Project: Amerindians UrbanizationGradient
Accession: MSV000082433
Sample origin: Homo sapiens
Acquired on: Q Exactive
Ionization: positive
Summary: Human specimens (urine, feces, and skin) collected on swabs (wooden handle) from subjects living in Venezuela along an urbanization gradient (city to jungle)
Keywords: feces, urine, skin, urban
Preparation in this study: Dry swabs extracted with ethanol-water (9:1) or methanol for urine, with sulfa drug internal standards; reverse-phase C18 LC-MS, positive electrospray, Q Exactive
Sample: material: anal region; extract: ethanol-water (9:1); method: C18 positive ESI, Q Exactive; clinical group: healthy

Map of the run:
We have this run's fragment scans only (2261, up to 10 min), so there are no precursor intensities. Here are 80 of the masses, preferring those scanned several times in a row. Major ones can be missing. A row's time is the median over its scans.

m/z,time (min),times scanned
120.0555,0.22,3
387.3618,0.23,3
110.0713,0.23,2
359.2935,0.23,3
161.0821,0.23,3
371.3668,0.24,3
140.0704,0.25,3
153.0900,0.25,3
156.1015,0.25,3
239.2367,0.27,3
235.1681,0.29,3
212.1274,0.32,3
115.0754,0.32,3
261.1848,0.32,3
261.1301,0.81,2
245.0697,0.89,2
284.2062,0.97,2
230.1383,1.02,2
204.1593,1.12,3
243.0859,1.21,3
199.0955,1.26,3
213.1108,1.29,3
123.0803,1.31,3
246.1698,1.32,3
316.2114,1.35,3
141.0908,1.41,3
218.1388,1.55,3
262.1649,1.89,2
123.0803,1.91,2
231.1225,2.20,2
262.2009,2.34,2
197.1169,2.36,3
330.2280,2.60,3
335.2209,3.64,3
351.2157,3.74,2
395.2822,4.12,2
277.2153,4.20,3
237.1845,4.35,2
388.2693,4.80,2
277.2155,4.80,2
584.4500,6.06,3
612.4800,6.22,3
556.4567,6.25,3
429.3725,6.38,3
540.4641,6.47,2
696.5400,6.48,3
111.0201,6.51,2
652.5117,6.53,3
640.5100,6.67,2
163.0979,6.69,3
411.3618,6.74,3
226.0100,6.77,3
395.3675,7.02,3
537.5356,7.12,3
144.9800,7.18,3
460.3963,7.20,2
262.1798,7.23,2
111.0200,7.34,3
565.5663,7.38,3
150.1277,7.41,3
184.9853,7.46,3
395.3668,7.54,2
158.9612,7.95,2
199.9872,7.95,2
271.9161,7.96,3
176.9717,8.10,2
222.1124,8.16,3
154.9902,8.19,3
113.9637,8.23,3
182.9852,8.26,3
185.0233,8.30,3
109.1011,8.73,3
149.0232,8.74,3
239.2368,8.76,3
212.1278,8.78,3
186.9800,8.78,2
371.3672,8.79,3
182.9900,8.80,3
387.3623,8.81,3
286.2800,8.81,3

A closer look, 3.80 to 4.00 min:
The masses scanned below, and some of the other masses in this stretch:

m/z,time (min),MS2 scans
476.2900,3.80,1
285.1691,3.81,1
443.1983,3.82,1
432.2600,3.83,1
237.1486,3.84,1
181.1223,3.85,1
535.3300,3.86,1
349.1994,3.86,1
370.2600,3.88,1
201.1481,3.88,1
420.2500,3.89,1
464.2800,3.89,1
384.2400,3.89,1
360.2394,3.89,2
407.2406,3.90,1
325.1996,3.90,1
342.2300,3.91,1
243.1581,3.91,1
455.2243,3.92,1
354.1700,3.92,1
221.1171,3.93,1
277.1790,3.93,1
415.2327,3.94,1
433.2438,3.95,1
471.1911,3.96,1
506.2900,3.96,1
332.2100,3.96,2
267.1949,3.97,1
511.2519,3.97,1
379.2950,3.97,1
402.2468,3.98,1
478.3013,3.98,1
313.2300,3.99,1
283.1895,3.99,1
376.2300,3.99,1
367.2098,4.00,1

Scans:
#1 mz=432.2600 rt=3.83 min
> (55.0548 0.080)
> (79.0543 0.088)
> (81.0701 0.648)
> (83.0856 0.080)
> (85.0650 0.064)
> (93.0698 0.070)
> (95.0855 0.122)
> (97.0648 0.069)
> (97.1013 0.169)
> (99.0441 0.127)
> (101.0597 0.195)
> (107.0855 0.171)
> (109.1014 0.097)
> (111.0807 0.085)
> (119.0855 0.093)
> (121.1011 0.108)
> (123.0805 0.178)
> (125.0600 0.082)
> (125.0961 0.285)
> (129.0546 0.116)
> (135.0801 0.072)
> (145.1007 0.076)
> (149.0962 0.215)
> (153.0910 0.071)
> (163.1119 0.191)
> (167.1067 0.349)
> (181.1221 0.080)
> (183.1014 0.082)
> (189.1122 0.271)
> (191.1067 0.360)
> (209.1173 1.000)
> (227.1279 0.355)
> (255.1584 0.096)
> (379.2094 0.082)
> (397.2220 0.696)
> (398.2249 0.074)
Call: C21H38NO8+; most likely C21H34O8 as [M+NH4]+. No structure assigned.
Peak assignments: 55.0548 = C4H7+ | 79.0543 = C6H7+ | 81.0701 = C6H9+ | 83.0856 = C6H11+ | 85.0650 = C5H9O+ | 93.0698 = C7H9+ | 95.0855 = C7H11+ | 97.0648 = C6H9O+ | 97.1013 = C7H13+ | 99.0441 = C5H7O2+ | 101.0597 = C5H9O2+ | 107.0855 = C8H11+ | 109.1014 = C8H13+ | 111.0807 = C7H11O+ | 119.0855 = C9H11+ | 125.0600 = C7H9O2+ | 129.0546 = C6H9O3+ | 135.0801 = C9H11O+ | 145.1007 = C11H13+ | 149.0962 = C10H13O+ | 153.0910 = C9H13O2+ | 163.1119 = C11H15O+ | 167.1067 = C10H15O2+ | 181.1221 = C11H17O2+ | 183.1014 = C10H15O3+ | 189.1122 = C9H17O4+ | 191.1067 = C12H15O2+ | 209.1173 = C12H17O3+ | 227.1279 = C12H19O4+ | 255.1584 = C14H23O4+ | 379.2094 = C21H31O6+ (loss of 2 H2O + NH3) | 397.2220 = C21H33O7+ (loss of H2O + NH3)

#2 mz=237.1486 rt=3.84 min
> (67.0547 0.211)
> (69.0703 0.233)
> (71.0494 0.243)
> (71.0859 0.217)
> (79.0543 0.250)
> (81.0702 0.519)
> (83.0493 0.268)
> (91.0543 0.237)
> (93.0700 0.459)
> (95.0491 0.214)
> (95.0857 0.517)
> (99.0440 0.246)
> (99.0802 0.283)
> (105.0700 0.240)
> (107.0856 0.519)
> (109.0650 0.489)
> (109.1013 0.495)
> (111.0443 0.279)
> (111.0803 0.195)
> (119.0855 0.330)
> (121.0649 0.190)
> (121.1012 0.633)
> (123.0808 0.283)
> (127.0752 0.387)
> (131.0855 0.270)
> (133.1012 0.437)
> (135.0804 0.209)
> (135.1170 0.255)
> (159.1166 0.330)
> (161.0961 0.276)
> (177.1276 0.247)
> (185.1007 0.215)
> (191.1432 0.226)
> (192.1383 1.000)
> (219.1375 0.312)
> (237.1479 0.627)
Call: C14H21O3+; most likely C14H20O3 as [M+H]+. No structure assigned.
Peak assignments: 67.0547 = C5H7+ | 69.0703 = C5H9+ | 71.0494 = C4H7O+ | 71.0859 = C5H11+ | 79.0543 = C6H7+ | 81.0702 = C6H9+ | 83.0493 = C5H7O+ | 91.0543 = C7H7+ | 93.0700 = C7H9+ | 95.0491 = C6H7O+ | 95.0857 = C7H11+ | 99.0440 = C5H7O2+ | 99.0802 = C6H11O+ | 105.0700 = C8H9+ | 107.0856 = C8H11+ | 109.0650 = C7H9O+ | 109.1013 = C8H13+ | 111.0443 = C6H7O2+ | 111.0803 = C7H11O+ | 119.0855 = C9H11+ | 121.0649 = C8H9O+ | 127.0752 = C7H11O2+ | 131.0855 = C10H11+ | 135.0804 = C9H11O+ | 159.1166 = C12H15+ (loss of C2H6O3) | 161.0961 = C11H13O+ (loss of C3H8O2) | 177.1276 = C12H17O+ (loss of C2H4O2) | 191.1432 = C13H19O+ (loss of CH2O2) | 219.1375 = C14H19O2+ (loss of H2O) | 237.1479 = C14H21O3+ (precursor)

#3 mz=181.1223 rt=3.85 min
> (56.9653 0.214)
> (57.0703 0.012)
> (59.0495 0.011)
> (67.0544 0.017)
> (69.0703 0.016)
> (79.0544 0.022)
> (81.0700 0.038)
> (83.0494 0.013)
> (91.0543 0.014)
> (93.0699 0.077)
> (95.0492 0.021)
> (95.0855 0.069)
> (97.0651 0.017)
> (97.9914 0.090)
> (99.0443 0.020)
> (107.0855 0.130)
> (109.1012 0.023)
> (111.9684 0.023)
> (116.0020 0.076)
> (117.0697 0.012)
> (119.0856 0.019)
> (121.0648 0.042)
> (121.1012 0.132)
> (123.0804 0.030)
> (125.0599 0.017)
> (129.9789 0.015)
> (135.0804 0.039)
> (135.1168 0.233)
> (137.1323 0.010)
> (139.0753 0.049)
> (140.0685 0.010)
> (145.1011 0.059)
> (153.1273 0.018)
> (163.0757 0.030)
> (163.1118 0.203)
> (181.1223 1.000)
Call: [M+H]+ of C11H16O2; best candidate, uncertain: Dihydroactinidiolide, CC1(C)CCCC2(C)OC(=O)C=C12.
Chance of each structure for C11H16O2 [M+H]+: Dihydroactinidiolide, CC1(C)CCCC2(C)OC(=O)C=C12 (0.53) | 6,6,8-trimethyl-2-oxabicyclo[3.3.1]non-7-en-3-one, CC1=CC(C)(C)C2CC(=O)OC1C2 (0.03) | 5-(but-3-en-1-yl)-3-propylfuran-2(5H)-one, C=CCCC1C=C(CCC)C(=O)O1 (0.03) | something else (0.41)
Peak assignments: 57.0703 = C4H9+ | 59.0495 = C3H7O+ | 67.0544 = C5H7+ | 69.0703 = C5H9+ | 79.0544 = C6H7+ | 81.0700 = C6H9+ | 83.0494 = C5H7O+ (loss of C6H10O) | 91.0543 = C7H7+ (loss of C4H10O2) | 93.0699 = C7H9+ (loss of C4H8O2) | 95.0492 = C6H7O+ (loss of C5H10O) | 95.0855 = C7H11+ (loss of C4H6O2) | 97.0651 = C6H9O+ (loss of C5H8O) | 99.0443 = C5H7O2+ (loss of C6H10) | 107.0855 = C8H11+ (loss of C3H6O2) | 109.1012 = C8H13+ (loss of C3H4O2) | 117.0697 = C9H9+ | 119.0856 = C9H11+ (loss of C2H6O2) | 121.0648 = C8H9O+ (loss of C3H8O) | 125.0599 = C7H9O2+ (loss of C4H8) | 135.0804 = C9H11O+ (loss of C2H6O) | 137.1323 = C10H17+ (loss of CO2) | 139.0753 = C8H11O2+ (loss of C3H6) | 145.1011 = C11H13+ (loss of 2 H2O) | 153.1273 = C10H17O+ (loss of CO) | 163.1118 = C11H15O+ (loss of H2O) | 181.1223 = C11H17O2+ (precursor)

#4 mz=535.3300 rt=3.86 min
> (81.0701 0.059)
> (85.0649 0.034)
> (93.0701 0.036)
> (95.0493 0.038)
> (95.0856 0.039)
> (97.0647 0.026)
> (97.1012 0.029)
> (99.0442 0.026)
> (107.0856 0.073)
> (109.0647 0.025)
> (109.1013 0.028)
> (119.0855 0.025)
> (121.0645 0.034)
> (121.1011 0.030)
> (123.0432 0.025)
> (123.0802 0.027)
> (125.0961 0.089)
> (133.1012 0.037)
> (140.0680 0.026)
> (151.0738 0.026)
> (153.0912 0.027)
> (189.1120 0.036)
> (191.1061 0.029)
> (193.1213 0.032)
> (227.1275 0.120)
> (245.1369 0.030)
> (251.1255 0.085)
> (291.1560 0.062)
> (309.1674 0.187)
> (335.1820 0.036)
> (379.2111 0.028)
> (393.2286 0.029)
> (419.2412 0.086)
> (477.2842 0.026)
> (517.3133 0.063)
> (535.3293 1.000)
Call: Small ions: 119.0855 C9H11+, 109.1013 C8H13+, 107.0856 C8H11+, 97.1012 C7H13+, 95.0856 C7H11+, 95.0493 C6H7O+, 93.0701 C7H9+, 85.0649 C5H9O+, 81.0701 C6H9+. No formula scored well. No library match.

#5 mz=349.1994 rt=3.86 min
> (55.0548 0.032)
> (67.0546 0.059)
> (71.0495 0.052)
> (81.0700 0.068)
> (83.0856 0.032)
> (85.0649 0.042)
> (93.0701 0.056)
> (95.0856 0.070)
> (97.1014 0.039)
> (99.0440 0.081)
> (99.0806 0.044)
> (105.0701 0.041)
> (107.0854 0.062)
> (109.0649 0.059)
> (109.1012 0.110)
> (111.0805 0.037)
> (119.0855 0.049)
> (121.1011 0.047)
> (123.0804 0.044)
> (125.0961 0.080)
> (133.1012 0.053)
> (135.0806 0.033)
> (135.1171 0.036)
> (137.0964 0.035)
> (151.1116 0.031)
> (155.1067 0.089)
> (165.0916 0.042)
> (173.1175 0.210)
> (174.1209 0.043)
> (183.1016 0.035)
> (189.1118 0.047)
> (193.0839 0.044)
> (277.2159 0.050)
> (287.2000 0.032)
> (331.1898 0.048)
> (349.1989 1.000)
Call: Tentative composition C18H30NaO5+.
Peak assignments: 55.0548 = C4H7+ | 67.0546 = C5H7+ | 71.0495 = C4H7O+ | 81.0700 = C6H9+ | 83.0856 = C6H11+ | 85.0649 = C5H9O+ | 93.0701 = C7H9+ | 95.0856 = C7H11+ | 97.1014 = C7H13+ | 99.0440 = C5H7O2+ | 99.0806 = C6H11O+ | 105.0701 = C8H9+ | 107.0854 = C8H11+ | 109.0649 = C7H9O+ | 109.1012 = C8H13+ | 111.0805 = C7H11O+ | 119.0855 = C9H11+ | 135.0806 = C9H11O+ | 137.0964 = C9H13O+ | 151.1116 = C10H15O+ | 155.1067 = C9H15O2+ | 165.0916 = C10H13O2+ | 173.1175 = C9H17O3+ | 183.1016 = C10H15O3+ | 189.1118 = C9H17O4+ | 193.0839 = C9H14NaO3+ | 331.1898 = C18H28NaO4+ (loss of H2O) | 349.1989 = C18H30NaO5+ (precursor)

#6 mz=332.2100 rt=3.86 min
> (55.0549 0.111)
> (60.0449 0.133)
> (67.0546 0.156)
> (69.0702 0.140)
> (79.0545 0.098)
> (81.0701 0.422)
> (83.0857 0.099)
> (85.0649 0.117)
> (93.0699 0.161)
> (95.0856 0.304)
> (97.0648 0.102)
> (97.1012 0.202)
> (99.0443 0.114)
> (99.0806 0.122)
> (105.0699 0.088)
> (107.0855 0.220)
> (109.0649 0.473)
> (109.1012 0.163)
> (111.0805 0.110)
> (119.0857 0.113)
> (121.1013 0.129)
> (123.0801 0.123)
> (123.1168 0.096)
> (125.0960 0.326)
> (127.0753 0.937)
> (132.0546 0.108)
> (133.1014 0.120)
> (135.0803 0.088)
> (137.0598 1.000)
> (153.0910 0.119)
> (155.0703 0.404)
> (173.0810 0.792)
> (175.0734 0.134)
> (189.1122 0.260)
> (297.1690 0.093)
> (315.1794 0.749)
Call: Small ions: 123.1168 C9H15+, 119.0857 C9H11+, 109.1012 C8H13+, 107.0855 C8H11+, 105.0699 C8H9+, 99.0443 C5H7O2+, 97.1012 C7H13+, 95.0856 C7H11+, 93.0699 C7H9+, 85.0649 C5H9O+, 83.0857 C6H11+, 81.0701 C6H9+, 79.0545 C6H7+, 69.0702 C5H9+, 67.0546 C5H7+, 60.0449 C2H6NO+, 55.0549 C4H7+. No formula scored well. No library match.

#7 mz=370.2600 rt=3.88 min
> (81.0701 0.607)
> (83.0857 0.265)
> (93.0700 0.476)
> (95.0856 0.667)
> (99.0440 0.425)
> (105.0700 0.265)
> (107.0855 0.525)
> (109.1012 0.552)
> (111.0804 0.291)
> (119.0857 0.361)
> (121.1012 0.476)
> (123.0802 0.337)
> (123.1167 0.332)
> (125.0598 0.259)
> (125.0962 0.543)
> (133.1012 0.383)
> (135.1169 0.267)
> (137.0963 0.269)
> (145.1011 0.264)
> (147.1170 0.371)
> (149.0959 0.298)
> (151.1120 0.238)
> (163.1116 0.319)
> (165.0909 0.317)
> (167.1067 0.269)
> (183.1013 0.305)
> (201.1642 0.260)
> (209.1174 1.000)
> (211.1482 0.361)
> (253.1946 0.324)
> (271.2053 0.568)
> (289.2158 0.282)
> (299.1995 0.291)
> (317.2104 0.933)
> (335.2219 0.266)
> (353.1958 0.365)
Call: Tentative composition C20H36NO5+.
Peak assignments: 81.0701 = C6H9+ | 83.0857 = C6H11+ | 93.0700 = C7H9+ | 95.0856 = C7H11+ | 99.0440 = C5H7O2+ | 105.0700 = C8H9+ | 107.0855 = C8H11+ | 109.1012 = C8H13+ | 111.0804 = C7H11O+ | 119.0857 = C9H11+ | 123.1167 = C9H15+ | 125.0598 = C7H9O2+ | 137.0963 = C9H13O+ | 145.1011 = C11H13+ | 147.1170 = C11H15+ | 149.0959 = C10H13O+ | 151.1120 = C10H15O+ | 163.1116 = C11H15O+ | 165.0909 = C10H13O2+ | 167.1067 = C10H15O2+ | 183.1013 = C10H15O3+ | 201.1642 = C15H21+ | 209.1174 = C12H17O3+ | 253.1946 = C19H25+ | 271.2053 = C19H27O+ | 289.2158 = C19H29O2+ | 299.1995 = C20H27O2+ | 317.2104 = C20H29O3+ (loss of 2 H2O + NH3) | 335.2219 = C20H31O4+ (loss of H2O + NH3)

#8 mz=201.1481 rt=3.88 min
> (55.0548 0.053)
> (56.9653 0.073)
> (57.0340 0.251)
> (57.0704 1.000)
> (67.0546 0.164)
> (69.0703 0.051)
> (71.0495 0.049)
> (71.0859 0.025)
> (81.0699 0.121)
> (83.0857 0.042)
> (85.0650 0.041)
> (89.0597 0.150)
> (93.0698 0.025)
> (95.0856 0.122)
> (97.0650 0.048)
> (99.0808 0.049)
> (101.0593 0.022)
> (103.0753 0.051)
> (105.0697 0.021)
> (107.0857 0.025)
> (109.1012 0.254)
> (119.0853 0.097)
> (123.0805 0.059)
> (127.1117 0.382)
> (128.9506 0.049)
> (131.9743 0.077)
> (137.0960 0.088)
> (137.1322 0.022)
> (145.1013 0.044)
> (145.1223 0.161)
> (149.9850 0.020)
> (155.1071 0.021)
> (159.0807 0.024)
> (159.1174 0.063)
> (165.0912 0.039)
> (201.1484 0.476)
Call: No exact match. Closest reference: MG 12:0 ([M+H-H2O]+ 257.2111), shifted by -56.0626 (-C4H8). Ion formula C11H21O3+. The link is tentative.
Peak assignments: 55.0548 = C4H7+ | 57.0340 = C3H5O+ | 57.0704 = C4H9+ | 67.0546 = C5H7+ | 69.0703 = C5H9+ | 71.0495 = C4H7O+ | 71.0859 = C5H11+ | 81.0699 = C6H9+ | 83.0857 = C6H11+ | 85.0650 = C5H9O+ | 93.0698 = C7H9+ | 95.0856 = C7H11+ | 97.0650 = C6H9O+ | 99.0808 = C6H11O+ | 103.0753 = C5H11O2+ (loss of C6H10O) | 105.0697 = C8H9+ | 107.0857 = C8H11+ | 109.1012 = C8H13+ (loss of C3H8O3) | 119.0853 = C9H11+ | 127.1117 = C8H15O+ (loss of C3H6O2) | 145.1223 = C8H17O2+ (loss of C3H4O) | 201.1484 = C11H21O3+ (precursor)

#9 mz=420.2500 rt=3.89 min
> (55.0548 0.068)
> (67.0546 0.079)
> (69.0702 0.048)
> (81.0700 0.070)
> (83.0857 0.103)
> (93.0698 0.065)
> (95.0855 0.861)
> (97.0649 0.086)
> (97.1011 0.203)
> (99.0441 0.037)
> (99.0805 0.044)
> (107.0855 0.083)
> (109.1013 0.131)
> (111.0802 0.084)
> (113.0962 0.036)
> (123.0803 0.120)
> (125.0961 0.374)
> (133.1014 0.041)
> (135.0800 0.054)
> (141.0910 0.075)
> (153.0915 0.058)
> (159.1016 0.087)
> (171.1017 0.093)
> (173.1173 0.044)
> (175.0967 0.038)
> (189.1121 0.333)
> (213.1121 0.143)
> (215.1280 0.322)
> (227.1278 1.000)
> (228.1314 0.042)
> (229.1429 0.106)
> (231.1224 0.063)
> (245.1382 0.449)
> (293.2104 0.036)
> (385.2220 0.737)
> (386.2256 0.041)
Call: Small ions: 109.1013 C8H13+, 107.0855 C8H11+, 97.1011 C7H13+, 97.0649 C6H9O+, 95.0855 C7H11+, 93.0698 C7H9+, 83.0857 C6H11+, 81.0700 C6H9+, 67.0546 C5H7+, 55.0548 C4H7+. No formula scored well. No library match.

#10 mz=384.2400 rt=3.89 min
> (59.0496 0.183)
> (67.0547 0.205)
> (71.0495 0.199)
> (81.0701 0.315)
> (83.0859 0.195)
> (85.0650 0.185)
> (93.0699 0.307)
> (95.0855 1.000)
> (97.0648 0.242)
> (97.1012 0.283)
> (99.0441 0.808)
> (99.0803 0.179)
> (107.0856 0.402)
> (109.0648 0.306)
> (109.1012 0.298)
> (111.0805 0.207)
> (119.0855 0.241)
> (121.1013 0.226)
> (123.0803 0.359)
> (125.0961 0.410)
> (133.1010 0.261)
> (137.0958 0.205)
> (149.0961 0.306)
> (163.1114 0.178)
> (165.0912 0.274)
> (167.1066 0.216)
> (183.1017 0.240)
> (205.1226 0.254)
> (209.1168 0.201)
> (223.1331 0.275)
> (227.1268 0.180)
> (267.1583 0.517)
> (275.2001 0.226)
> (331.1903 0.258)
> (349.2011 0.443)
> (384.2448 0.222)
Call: C20H34NO6+; most likely C20H30O6 as [M+NH4]+. No structure assigned.
Peak assignments: 59.0496 = C3H7O+ | 67.0547 = C5H7+ | 71.0495 = C4H7O+ | 81.0701 = C6H9+ | 83.0859 = C6H11+ | 85.0650 = C5H9O+ | 93.0699 = C7H9+ | 95.0855 = C7H11+ | 97.0648 = C6H9O+ | 97.1012 = C7H13+ | 99.0441 = C5H7O2+ | 99.0803 = C6H11O+ | 107.0856 = C8H11+ | 109.0648 = C7H9O+ | 109.1012 = C8H13+ | 111.0805 = C7H11O+ | 119.0855 = C9H11+ | 137.0958 = C9H13O+ | 149.0961 = C10H13O+ | 163.1114 = C11H15O+ | 165.0912 = C10H13O2+ | 167.1066 = C10H15O2+ | 183.1017 = C10H15O3+ | 205.1226 = C13H17O2+ | 209.1168 = C12H17O3+ | 223.1331 = C13H19O3+ | 227.1268 = C12H19O4+ | 267.1583 = C15H23O4+ | 275.2001 = C18H27O2+ | 331.1903 = C20H27O4+ (loss of 2 H2O + NH3) | 349.2011 = C20H29O5+ (loss of H2O + NH3)

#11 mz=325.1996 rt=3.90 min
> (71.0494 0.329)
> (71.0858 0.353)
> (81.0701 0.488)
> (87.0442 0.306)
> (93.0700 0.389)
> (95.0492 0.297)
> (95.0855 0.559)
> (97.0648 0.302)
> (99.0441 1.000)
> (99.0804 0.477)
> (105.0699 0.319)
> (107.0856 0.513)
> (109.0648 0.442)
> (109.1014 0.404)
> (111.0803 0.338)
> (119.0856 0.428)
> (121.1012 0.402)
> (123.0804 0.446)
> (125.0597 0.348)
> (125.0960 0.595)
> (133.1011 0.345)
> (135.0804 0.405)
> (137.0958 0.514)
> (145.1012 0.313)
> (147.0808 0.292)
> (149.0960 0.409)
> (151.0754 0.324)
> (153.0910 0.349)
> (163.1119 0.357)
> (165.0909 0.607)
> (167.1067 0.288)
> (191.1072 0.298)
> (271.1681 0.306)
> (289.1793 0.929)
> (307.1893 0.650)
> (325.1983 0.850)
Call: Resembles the [M+H-H2O]+ spectrum of FA 18:3;O2 (m/z 293.2111); the precursor differs by +O2. Ion formula C18H29O5+. The scaffold is a hypothesis.
Peak assignments: 71.0494 = C4H7O+ | 81.0701 = C6H9+ | 87.0442 = C4H7O2+ | 93.0700 = C7H9+ | 95.0492 = C6H7O+ | 95.0855 = C7H11+ | 97.0648 = C6H9O+ | 99.0441 = C5H7O2+ | 105.0699 = C8H9+ | 107.0856 = C8H11+ | 109.0648 = C7H9O+ | 109.1014 = C8H13+ | 111.0803 = C7H11O+ | 119.0856 = C9H11+ | 125.0597 = C7H9O2+ | 135.0804 = C9H11O+ | 137.0958 = C9H13O+ | 145.1012 = C11H13+ | 149.0960 = C10H13O+ | 151.0754 = C9H11O2+ | 153.0910 = C9H13O2+ | 163.1119 = C11H15O+ | 165.0909 = C10H13O2+ | 167.1067 = C10H15O2+ | 191.1072 = C12H15O2+ | 307.1893 = C18H27O4+ (loss of H2O) | 325.1983 = C18H29O5+ (precursor)

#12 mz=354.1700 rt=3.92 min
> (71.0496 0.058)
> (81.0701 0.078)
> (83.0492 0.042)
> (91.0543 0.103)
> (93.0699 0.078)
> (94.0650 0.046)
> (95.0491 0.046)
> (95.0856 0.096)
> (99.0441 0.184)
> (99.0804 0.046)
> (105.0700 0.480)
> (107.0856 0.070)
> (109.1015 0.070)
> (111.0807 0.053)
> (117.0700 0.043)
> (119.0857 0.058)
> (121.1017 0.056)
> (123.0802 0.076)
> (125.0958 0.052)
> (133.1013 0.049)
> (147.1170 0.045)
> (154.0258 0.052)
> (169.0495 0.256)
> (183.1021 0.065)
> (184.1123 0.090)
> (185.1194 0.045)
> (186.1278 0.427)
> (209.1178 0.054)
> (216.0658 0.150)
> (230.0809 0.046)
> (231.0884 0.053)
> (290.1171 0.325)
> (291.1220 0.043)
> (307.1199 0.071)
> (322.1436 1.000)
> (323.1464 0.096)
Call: Tentative composition C21H24NO4+.
Peak assignments: 71.0496 = C4H7O+ | 81.0701 = C6H9+ | 83.0492 = C5H7O+ | 91.0543 = C7H7+ | 93.0699 = C7H9+ | 94.0650 = C6H8N+ | 95.0491 = C6H7O+ | 95.0856 = C7H11+ | 99.0441 = C5H7O2+ | 99.0804 = C6H11O+ | 105.0700 = C8H9+ | 107.0856 = C8H11+ | 109.1015 = C8H13+ | 111.0807 = C7H11O+ | 117.0700 = C9H9+ | 119.0857 = C9H11+ | 147.1170 = C11H15+ | 169.0495 = C8H9O4+ | 183.1021 = C10H15O3+ | 184.1123 = C13H14N+ | 186.1278 = C13H16N+ | 209.1178 = C12H17O3+ | 216.0658 = C12H10NO3+ | 230.0809 = C13H12NO3+ | 290.1171 = C19H16NO2+ | 322.1436 = C20H20NO3+ (loss of CH4O)

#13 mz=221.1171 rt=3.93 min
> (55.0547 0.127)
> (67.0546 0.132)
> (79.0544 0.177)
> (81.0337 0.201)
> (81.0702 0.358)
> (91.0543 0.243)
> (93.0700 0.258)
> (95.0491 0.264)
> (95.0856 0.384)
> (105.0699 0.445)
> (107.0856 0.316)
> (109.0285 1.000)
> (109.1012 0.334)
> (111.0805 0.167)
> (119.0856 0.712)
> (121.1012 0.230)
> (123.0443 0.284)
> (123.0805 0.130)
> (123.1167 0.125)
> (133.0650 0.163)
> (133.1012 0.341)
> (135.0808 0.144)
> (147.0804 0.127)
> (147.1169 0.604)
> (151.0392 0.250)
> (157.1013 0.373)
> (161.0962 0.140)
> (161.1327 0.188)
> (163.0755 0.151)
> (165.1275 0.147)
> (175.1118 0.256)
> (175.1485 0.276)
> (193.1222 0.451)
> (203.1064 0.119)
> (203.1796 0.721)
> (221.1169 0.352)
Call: The ion is C13H17O3+.
Chance of each structure for C13H18O4 [M+H-H2O]+: 8-(5-formylfuran-2-yl)octanoic acid, O=Cc1ccc(CCCCCCCC(=O)O)o1 (0.37) | something else (0.63)
Peak assignments: 55.0547 = C4H7+ | 67.0546 = C5H7+ | 79.0544 = C6H7+ | 81.0337 = C5H5O+ | 81.0702 = C6H9+ | 91.0543 = C7H7+ | 93.0700 = C7H9+ | 95.0491 = C6H7O+ | 95.0856 = C7H11+ | 105.0699 = C8H9+ | 107.0856 = C8H11+ | 109.0285 = C6H5O2+ | 109.1012 = C8H13+ | 111.0805 = C7H11O+ | 119.0856 = C9H11+ | 123.0443 = C7H7O2+ (loss of C6H10O) | 123.1167 = C9H15+ (loss of C4H2O3) | 133.0650 = C9H9O+ (loss of C4H8O2) | 135.0808 = C9H11O+ (loss of C4H6O2) | 147.0804 = C10H11O+ (loss of C3H6O2) | 147.1169 = C11H15+ (loss of C2H2O3) | 151.0392 = C8H7O3+ (loss of C5H10) | 157.1013 = C12H13+ (loss of CH2O2 + H2O) | 161.0962 = C11H13O+ (loss of C2H4O2) | 163.0755 = C10H11O2+ (loss of C3H6O) | 165.1275 = C11H17O+ (loss of C2O2) | 175.1118 = C12H15O+ (loss of CH2O2) | 193.1222 = C12H17O2+ (loss of CO) | 203.1064 = C13H15O2+ (loss of H2O) | 221.1169 = C13H17O3+ (precursor)

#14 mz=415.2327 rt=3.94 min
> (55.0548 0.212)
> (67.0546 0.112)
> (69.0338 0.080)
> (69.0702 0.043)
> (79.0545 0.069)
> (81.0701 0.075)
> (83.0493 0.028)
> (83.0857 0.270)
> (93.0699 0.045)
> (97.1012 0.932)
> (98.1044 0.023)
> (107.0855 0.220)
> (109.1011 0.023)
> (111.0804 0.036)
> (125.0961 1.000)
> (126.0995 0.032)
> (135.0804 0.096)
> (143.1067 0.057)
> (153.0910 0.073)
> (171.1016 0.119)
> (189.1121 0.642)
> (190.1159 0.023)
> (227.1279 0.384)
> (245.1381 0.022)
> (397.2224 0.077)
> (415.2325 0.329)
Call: The ion is C21H35O8+.
Peak assignments: 55.0548 = C4H7+ | 67.0546 = C5H7+ | 69.0338 = C4H5O+ | 69.0702 = C5H9+ | 79.0545 = C6H7+ | 81.0701 = C6H9+ | 83.0857 = C6H11+ | 93.0699 = C7H9+ | 97.1012 = C7H13+ | 107.0855 = C8H11+ | 135.0804 = C9H11O+ | 143.1067 = C8H15O2+ | 153.0910 = C9H13O2+ | 171.1016 = C9H15O3+ | 189.1121 = C9H17O4+ | 227.1279 = C12H19O4+ | 397.2224 = C21H33O7+ (loss of H2O) | 415.2325 = C21H35O8+ (precursor)

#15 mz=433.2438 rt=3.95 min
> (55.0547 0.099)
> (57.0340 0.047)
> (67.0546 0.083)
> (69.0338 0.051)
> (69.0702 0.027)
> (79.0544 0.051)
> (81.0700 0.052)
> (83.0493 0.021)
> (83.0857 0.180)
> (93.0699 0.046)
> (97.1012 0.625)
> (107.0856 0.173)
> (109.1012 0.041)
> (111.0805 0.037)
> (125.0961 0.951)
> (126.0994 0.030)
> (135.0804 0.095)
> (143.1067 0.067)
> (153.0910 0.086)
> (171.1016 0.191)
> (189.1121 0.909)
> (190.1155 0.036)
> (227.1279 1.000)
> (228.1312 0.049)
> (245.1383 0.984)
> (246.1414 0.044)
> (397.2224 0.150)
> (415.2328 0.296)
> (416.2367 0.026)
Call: Tentative composition C21H37O9+.
Peak assignments: 55.0547 = C4H7+ | 57.0340 = C3H5O+ | 67.0546 = C5H7+ | 69.0338 = C4H5O+ | 79.0544 = C6H7+ | 81.0700 = C6H9+ | 83.0857 = C6H11+ | 93.0699 = C7H9+ | 97.1012 = C7H13+ | 107.0856 = C8H11+ | 109.1012 = C8H13+ | 135.0804 = C9H11O+ | 143.1067 = C8H15O2+ | 153.0910 = C9H13O2+ | 171.1016 = C9H15O3+ | 189.1121 = C9H17O4+ | 227.1279 = C12H19O4+ | 245.1383 = C12H21O5+ | 397.2224 = C21H33O7+ (loss of 2 H2O) | 415.2328 = C21H35O8+ (loss of H2O)

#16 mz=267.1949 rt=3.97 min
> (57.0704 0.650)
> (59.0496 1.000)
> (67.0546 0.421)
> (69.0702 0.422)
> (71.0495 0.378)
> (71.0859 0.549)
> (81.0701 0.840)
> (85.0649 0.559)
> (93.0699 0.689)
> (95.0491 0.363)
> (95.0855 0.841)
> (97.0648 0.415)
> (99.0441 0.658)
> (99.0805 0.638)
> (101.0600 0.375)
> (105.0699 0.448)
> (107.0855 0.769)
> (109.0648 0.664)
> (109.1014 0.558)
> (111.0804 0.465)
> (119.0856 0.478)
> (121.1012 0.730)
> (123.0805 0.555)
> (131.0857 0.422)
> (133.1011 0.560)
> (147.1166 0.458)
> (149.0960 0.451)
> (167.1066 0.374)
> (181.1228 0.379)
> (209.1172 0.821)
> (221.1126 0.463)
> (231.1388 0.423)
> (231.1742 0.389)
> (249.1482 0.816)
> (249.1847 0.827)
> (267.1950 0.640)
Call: C16H27O3+; most likely C16H26O3 as [M+H]+. No structure assigned.
Peak assignments: 57.0704 = C4H9+ | 59.0496 = C3H7O+ | 67.0546 = C5H7+ | 69.0702 = C5H9+ | 71.0495 = C4H7O+ | 71.0859 = C5H11+ | 81.0701 = C6H9+ | 85.0649 = C5H9O+ | 93.0699 = C7H9+ | 95.0491 = C6H7O+ | 95.0855 = C7H11+ | 97.0648 = C6H9O+ | 99.0441 = C5H7O2+ | 99.0805 = C6H11O+ | 101.0600 = C5H9O2+ | 105.0699 = C8H9+ | 107.0855 = C8H11+ | 109.0648 = C7H9O+ | 109.1014 = C8H13+ | 111.0804 = C7H11O+ | 119.0856 = C9H11+ | 131.0857 = C10H11+ | 147.1166 = C11H15+ | 149.0960 = C10H13O+ | 167.1066 = C10H15O2+ | 181.1228 = C11H17O2+ (loss of C5H10O) | 209.1172 = C12H17O3+ (loss of C4H10) | 231.1742 = C16H23O+ (loss of 2 H2O) | 249.1847 = C16H25O2+ (loss of H2O) | 267.1950 = C16H27O3+ (precursor)

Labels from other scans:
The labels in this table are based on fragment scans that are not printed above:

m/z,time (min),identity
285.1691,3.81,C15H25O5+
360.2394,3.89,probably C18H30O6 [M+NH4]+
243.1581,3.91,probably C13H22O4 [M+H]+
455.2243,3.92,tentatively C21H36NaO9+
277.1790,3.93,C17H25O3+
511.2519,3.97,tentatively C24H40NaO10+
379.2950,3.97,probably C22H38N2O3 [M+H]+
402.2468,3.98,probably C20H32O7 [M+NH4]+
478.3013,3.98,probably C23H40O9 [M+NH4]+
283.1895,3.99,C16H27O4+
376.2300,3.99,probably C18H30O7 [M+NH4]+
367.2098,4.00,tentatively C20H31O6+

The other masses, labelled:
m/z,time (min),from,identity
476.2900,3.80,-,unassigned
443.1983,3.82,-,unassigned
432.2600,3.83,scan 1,probably C21H34O8 [M+NH4]+
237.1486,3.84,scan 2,probably C14H20O3 [M+H]+
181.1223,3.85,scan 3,"tentatively Dihydroactinidiolide, C11H16O2 [M+H]+"
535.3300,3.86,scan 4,unassigned
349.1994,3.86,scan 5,tentatively C18H30NaO5+
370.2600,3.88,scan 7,tentatively C20H36NO5+
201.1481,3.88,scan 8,C11H21O3+
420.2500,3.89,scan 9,unassigned
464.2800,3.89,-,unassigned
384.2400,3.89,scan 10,probably C20H30O6 [M+NH4]+
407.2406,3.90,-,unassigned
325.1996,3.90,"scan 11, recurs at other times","C18H29O5+ (perhaps background, or a peak's tail)"
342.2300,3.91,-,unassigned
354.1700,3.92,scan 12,tentatively C21H24NO4+
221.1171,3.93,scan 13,C13H17O3+
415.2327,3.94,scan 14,C21H35O8+
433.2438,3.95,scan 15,tentatively C21H37O9+
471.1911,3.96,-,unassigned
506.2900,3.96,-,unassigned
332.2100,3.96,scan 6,unassigned
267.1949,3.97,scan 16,probably C16H26O3 [M+H]+
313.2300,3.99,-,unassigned